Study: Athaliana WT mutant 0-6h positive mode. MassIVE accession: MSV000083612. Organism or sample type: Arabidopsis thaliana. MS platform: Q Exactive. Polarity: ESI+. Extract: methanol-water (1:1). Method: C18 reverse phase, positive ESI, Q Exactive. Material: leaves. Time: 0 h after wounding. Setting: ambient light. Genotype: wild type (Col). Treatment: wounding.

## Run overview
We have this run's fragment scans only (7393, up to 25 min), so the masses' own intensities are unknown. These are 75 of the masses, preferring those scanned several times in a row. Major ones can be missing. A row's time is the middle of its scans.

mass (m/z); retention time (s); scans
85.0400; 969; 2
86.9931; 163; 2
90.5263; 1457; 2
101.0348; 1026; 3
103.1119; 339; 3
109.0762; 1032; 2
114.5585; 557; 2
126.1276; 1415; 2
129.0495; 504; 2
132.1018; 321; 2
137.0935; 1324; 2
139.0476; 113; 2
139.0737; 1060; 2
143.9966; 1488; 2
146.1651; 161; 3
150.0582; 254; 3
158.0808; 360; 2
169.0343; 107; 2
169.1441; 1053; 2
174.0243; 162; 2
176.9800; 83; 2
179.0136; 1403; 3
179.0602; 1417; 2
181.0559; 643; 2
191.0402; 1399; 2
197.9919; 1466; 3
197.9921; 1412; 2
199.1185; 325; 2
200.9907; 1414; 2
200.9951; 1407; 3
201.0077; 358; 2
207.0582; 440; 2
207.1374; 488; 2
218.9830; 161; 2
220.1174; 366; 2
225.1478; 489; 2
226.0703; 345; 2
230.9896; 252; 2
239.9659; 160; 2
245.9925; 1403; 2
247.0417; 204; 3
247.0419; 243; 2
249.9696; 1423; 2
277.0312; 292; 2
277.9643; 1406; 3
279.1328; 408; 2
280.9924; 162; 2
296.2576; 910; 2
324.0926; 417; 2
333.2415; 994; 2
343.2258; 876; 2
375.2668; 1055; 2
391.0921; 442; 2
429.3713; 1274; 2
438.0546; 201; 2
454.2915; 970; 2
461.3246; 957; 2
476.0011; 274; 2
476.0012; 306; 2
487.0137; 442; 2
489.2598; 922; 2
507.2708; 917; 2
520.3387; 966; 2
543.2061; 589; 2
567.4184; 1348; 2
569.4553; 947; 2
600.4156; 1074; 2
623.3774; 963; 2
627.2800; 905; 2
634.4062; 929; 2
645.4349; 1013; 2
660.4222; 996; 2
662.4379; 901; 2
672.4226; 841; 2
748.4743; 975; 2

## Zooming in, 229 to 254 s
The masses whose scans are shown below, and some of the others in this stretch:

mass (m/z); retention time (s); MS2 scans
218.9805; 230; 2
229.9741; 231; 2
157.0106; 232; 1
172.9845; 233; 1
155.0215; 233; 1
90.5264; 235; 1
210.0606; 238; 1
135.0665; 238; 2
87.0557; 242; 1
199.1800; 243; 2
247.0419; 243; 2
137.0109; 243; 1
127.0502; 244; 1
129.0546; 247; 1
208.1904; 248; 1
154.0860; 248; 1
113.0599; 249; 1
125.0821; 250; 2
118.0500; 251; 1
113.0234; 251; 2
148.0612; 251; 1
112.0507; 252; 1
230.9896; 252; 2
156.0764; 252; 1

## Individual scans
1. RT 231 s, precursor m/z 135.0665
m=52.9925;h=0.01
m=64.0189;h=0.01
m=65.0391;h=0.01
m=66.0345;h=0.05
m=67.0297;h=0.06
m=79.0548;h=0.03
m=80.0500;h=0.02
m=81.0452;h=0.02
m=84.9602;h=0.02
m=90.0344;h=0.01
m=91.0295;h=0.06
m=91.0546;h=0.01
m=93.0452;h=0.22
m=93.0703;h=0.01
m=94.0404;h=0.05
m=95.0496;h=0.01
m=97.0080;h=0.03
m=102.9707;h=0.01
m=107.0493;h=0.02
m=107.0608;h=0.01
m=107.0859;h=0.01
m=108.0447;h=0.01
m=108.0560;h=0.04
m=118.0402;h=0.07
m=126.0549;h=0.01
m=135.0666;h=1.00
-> Likely formula C6H6N4 ([M+H]+, ion C6H7N4+). Likely class: Diazines.
Fragment ions: m/z 64.0189 C4H2N+ (loss of C2H5N3); m/z 66.0345 C4H4N+ (loss of C2H3N3); m/z 67.0297 C3H3N2+ (loss of C3H4N2); m/z 80.0500 C5H6N+ (loss of CHN3); m/z 81.0452 C4H5N2+ (loss of C2H2N2); m/z 91.0295 C5H3N2+ (loss of CH4N2); m/z 93.0452 C5H5N2+ (loss of CH2N2); m/z 94.0404 C4H4N3+ (loss of C2H3N); m/z 108.0560 C5H6N3+ (loss of HCN); m/z 118.0402 C6H4N3+ (loss of NH3); m/z 135.0666 C6H7N4+ precursor
Possible structures for C6H6N4 [M+H]+ (probability): 2-amino-4-methylpyrimidine-5-carbonitrile, Cc1nc(N)ncc1C#N, p=18%; not listed, p=82%

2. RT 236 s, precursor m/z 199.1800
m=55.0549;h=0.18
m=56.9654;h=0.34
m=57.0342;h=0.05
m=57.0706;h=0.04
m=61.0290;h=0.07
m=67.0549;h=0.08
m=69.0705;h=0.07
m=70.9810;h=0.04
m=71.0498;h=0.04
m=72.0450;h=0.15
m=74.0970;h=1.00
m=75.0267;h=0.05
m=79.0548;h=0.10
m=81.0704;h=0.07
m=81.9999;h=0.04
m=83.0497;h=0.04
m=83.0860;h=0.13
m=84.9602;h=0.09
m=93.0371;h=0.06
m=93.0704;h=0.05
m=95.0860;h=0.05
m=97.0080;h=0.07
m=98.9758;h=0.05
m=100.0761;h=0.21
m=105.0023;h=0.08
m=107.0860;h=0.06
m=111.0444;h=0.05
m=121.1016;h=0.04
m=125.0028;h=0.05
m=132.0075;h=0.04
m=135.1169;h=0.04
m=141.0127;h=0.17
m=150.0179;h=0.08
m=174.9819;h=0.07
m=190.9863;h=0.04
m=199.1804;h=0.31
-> Likely formula C11H22N2O ([M+H]+, ion C11H23N2O+). Likely class: Organic carbonic acids and derivatives.
Fragment ions: m/z 55.0549 C4H7+; m/z 57.0342 C3H5O+; m/z 67.0549 C5H7+; m/z 69.0705 C5H9+; m/z 72.0450 C3H6NO+; m/z 74.0970 C4H12N+; m/z 79.0548 C6H7+; m/z 81.0704 C6H9+; m/z 83.0860 C6H11+; m/z 93.0704 C7H9+; m/z 95.0860 C7H11+; m/z 100.0761 C5H10NO+ (loss of C6H13N); m/z 107.0860 C8H11+; m/z 135.1169 C10H15+; m/z 199.1804 C11H23N2O+ precursor
Possible structures for C11H22N2O [M+H]+ (probability): 3-cyclohexyl-1,1-diethylurea, CCN(CC)C(=O)NC1CCCCC1, p=29%; not listed, p=71%

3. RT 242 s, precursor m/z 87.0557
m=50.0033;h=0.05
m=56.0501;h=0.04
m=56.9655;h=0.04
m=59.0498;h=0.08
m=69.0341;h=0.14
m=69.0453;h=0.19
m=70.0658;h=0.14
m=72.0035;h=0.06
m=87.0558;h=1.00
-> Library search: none. No formula scored well. Precursor loses H2O to 69.0453. Low-mass fragments fit 69.0453 C3H5N2+, 59.0498 C3H7O+, 56.0501 C3H6N+.

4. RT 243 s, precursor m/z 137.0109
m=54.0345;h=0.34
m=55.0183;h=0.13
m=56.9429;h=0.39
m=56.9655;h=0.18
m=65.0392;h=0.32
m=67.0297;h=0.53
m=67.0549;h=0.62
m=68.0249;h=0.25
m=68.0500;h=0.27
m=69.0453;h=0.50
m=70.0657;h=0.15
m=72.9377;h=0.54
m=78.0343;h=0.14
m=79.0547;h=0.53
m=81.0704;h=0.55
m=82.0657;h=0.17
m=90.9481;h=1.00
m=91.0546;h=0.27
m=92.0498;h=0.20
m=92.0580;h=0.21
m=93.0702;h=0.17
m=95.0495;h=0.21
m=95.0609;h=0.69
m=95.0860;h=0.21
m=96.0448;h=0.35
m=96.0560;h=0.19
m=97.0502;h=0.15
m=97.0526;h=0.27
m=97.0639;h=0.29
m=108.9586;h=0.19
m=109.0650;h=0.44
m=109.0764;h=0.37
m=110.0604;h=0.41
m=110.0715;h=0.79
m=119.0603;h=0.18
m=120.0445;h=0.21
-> Ion formula probably C4H6KN2O+. Another ion of the same compound would help confirm this.

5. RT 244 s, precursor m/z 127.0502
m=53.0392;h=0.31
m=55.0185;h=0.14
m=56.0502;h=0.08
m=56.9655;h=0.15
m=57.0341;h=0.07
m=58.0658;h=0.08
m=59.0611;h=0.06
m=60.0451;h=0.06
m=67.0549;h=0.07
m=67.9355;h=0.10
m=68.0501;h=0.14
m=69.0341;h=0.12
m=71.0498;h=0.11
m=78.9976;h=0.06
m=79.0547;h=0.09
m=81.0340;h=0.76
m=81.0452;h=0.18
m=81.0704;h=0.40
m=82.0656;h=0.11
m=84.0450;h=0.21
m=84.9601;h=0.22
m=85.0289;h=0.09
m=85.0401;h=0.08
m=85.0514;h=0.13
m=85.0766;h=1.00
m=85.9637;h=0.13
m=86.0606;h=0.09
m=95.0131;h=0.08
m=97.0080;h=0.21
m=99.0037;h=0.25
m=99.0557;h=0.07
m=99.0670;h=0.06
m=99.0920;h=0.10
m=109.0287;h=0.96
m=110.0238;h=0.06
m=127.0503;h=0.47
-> Likely formula C5H6N2O2 ([M+H]+, ion C5H7N2O2+).

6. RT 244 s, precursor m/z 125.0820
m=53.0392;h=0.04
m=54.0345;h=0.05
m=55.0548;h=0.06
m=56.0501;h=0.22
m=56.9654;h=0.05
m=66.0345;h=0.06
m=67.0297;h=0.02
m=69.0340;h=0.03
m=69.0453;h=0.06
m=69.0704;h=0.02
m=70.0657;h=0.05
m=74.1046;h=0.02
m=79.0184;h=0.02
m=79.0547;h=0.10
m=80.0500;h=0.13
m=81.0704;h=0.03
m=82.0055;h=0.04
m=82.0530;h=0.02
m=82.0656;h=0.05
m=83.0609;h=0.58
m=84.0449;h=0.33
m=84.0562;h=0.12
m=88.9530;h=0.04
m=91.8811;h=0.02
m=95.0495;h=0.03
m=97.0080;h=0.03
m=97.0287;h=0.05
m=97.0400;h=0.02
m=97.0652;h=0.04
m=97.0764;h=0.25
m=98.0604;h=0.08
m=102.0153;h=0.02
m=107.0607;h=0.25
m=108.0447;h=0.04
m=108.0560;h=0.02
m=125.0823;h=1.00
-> Likely formula C5H8N4 ([M+H]+, ion C5H9N4+).

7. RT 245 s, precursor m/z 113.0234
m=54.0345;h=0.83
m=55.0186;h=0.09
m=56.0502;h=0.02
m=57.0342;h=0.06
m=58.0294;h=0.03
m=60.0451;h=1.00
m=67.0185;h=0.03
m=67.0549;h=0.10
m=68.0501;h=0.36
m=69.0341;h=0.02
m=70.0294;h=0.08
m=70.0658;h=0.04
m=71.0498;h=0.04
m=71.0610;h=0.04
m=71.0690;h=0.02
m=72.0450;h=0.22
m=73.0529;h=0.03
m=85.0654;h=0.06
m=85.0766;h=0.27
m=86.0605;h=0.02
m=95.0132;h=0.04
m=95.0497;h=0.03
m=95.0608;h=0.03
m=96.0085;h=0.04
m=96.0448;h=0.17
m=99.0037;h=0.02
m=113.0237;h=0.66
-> Ion formula probably C5H5O3+. The call may need more than this one scan. Much of the strong signal is not assigned to this ion.

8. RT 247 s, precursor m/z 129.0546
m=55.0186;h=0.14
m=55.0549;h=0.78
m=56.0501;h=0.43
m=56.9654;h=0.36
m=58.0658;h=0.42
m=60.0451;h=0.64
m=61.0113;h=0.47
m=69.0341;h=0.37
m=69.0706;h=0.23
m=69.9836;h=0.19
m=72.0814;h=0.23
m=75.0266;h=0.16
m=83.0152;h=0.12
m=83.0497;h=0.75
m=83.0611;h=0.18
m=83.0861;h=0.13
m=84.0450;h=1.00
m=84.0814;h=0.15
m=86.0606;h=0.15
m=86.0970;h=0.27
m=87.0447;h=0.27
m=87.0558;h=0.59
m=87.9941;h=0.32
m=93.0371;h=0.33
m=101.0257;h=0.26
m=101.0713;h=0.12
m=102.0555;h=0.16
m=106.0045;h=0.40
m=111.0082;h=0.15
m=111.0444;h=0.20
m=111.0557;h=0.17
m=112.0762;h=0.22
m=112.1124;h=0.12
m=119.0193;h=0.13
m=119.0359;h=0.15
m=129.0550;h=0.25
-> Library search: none. No formula scored well. Precursor loses C2H2O to 87.0447, CH2O2 to 83.0497, C2H4O2 to 69.0341, C2H2O3 to 55.0549. Low-mass fragments fit 111.0444 C6H7O2+, 87.0558 C3H7N2O+, 87.0447 C4H7O2+, 84.0450 C4H6NO+, 83.0611 C4H7N2+, 83.0497 C5H7O+, 69.0706 C5H9+, 69.0341 C4H5O+, 60.0451 C2H6NO+, 56.0501 C3H6N+, 55.0549 C4H7+, 55.0186 C3H3O+. Commonly read as 84.0450 (glutamate or glutamine fragment), though other structures fit.

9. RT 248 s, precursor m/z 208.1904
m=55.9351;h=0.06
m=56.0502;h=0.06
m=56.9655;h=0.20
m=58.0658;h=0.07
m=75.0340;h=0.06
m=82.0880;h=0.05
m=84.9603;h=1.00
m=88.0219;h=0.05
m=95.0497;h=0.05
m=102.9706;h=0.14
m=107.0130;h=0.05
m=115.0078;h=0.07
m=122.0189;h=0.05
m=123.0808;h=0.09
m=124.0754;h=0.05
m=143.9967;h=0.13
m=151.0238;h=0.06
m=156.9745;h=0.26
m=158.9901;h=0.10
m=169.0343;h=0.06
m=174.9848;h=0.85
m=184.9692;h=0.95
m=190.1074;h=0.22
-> Reads as inorganic or metal-containing ion.

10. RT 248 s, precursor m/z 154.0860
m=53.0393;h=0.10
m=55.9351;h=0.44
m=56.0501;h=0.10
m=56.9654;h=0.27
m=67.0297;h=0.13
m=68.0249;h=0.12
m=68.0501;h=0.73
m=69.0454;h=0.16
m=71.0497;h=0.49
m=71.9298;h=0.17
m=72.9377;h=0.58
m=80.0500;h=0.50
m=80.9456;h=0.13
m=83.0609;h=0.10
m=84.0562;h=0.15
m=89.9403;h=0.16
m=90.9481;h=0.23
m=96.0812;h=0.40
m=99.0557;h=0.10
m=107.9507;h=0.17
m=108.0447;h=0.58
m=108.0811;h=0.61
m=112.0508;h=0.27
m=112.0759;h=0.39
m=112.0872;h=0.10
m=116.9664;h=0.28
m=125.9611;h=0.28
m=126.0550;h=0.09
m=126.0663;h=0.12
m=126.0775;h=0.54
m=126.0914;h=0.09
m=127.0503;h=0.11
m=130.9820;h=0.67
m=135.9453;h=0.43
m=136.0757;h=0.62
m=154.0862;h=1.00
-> Composition C8H12NO2+; not identified further.

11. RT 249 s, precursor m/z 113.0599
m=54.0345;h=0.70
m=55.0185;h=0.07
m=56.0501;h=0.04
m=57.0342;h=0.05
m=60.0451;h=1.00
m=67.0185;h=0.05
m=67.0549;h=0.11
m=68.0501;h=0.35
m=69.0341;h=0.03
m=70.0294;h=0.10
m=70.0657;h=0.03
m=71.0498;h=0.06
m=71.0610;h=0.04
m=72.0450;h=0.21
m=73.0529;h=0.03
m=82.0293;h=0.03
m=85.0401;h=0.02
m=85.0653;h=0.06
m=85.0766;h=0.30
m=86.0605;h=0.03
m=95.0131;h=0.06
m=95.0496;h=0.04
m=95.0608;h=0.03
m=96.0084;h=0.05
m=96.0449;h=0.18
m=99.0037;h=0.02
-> Likely formula C6H8O2 ([M+H]+, ion C6H9O2+). Much of the strong signal is not assigned to this ion.

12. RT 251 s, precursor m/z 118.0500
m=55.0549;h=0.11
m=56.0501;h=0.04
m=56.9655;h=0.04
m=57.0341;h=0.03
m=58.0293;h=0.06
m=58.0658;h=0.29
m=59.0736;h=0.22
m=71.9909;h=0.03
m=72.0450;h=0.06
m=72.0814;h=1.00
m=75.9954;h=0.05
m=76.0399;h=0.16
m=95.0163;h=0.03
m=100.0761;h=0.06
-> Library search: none. No formula scored well. Precursor loses C2H2O to 76.0399. Low-mass fragments fit 76.0399 C2H6NO2+, 72.0450 C3H6NO+, 58.0658 C3H8N+, 58.0293 C2H4NO+, 55.0549 C4H7+.

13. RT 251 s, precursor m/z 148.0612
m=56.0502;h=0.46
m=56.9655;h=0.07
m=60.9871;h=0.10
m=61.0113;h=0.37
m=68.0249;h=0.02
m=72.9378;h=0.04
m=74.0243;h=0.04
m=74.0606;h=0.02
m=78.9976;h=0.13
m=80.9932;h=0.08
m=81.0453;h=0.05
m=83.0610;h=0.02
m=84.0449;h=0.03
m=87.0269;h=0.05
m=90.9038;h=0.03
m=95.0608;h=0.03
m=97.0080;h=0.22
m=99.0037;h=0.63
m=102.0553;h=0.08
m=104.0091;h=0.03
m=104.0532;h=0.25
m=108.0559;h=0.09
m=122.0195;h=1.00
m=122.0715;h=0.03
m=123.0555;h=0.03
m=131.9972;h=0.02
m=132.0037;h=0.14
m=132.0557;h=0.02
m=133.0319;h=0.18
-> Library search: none. No formula scored well. Low-mass fragments fit 102.0553 C4H8NO2+, 81.0453 C4H5N2+, 56.0502 C3H6N+.

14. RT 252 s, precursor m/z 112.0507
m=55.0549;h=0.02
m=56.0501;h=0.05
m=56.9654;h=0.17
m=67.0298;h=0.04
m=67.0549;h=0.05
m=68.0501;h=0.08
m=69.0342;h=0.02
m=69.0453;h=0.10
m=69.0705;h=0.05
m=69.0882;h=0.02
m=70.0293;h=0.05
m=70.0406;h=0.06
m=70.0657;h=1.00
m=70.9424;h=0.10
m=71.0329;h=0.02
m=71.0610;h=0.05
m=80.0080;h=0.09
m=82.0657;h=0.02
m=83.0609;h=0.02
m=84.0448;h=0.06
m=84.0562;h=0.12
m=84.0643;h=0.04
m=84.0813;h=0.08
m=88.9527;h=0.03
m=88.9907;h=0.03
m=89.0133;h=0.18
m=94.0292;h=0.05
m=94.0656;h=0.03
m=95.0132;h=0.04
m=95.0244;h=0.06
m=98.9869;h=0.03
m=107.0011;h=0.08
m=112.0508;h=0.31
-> Ion formula probably C4H6N3O+. The call may need more than this one scan.

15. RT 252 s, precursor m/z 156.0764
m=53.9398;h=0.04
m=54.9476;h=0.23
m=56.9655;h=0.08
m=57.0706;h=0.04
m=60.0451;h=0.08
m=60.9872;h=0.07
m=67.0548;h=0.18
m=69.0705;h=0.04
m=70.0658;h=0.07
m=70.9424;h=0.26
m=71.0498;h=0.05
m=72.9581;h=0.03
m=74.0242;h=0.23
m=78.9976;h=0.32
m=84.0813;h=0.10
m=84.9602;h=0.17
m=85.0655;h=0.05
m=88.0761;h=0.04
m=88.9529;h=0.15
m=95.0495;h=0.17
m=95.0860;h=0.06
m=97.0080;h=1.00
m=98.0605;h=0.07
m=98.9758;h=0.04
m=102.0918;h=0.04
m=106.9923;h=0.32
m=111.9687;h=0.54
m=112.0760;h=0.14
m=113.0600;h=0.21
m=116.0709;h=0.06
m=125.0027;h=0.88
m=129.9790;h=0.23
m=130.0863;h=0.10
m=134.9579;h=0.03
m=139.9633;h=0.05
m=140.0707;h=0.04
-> Composition C6H10N3O2+; not identified further. Another ion of the same compound would help confirm this. Much of the strong signal is not assigned to this ion.

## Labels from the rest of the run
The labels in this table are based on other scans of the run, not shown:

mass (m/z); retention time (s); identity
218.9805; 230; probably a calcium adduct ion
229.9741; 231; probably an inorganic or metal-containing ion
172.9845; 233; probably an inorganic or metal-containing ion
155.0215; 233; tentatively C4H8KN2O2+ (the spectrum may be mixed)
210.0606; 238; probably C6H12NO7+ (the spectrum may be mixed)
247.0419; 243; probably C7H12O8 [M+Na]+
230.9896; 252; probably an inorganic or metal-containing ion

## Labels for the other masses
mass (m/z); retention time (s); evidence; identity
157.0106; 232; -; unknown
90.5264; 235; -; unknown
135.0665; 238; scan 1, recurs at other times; probably C6H6N4 [M+H]+ (perhaps background, or a peak's tail)
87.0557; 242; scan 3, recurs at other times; unknown (perhaps background, or a peak's tail)
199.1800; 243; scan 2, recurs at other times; probably C11H22N2O [M+H]+ (perhaps background, or a peak's tail)
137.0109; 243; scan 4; tentatively C4H6KN2O+
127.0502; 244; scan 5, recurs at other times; probably C5H6N2O2 [M+H]+ (perhaps background, or a peak's tail)
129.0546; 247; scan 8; unknown
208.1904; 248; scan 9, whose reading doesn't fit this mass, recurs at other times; unknown (perhaps background, or a peak's tail)
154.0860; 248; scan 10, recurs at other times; probably C8H12NO2+ (perhaps background, or a peak's tail)
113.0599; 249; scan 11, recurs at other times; probably C6H8O2 [M+H]+ (the spectrum may be mixed) (perhaps background, or a peak's tail)
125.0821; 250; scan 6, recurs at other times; probably C5H8N4 [M+H]+ (perhaps background, or a peak's tail)
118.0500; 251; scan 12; unknown
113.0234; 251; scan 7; tentatively C5H5O3+ (the spectrum may be mixed)
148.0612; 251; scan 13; unknown
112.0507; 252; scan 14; tentatively C4H6N3O+
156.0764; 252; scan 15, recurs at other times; probably C6H10N3O2+ (the spectrum may be mixed) (perhaps background, or a peak's tail)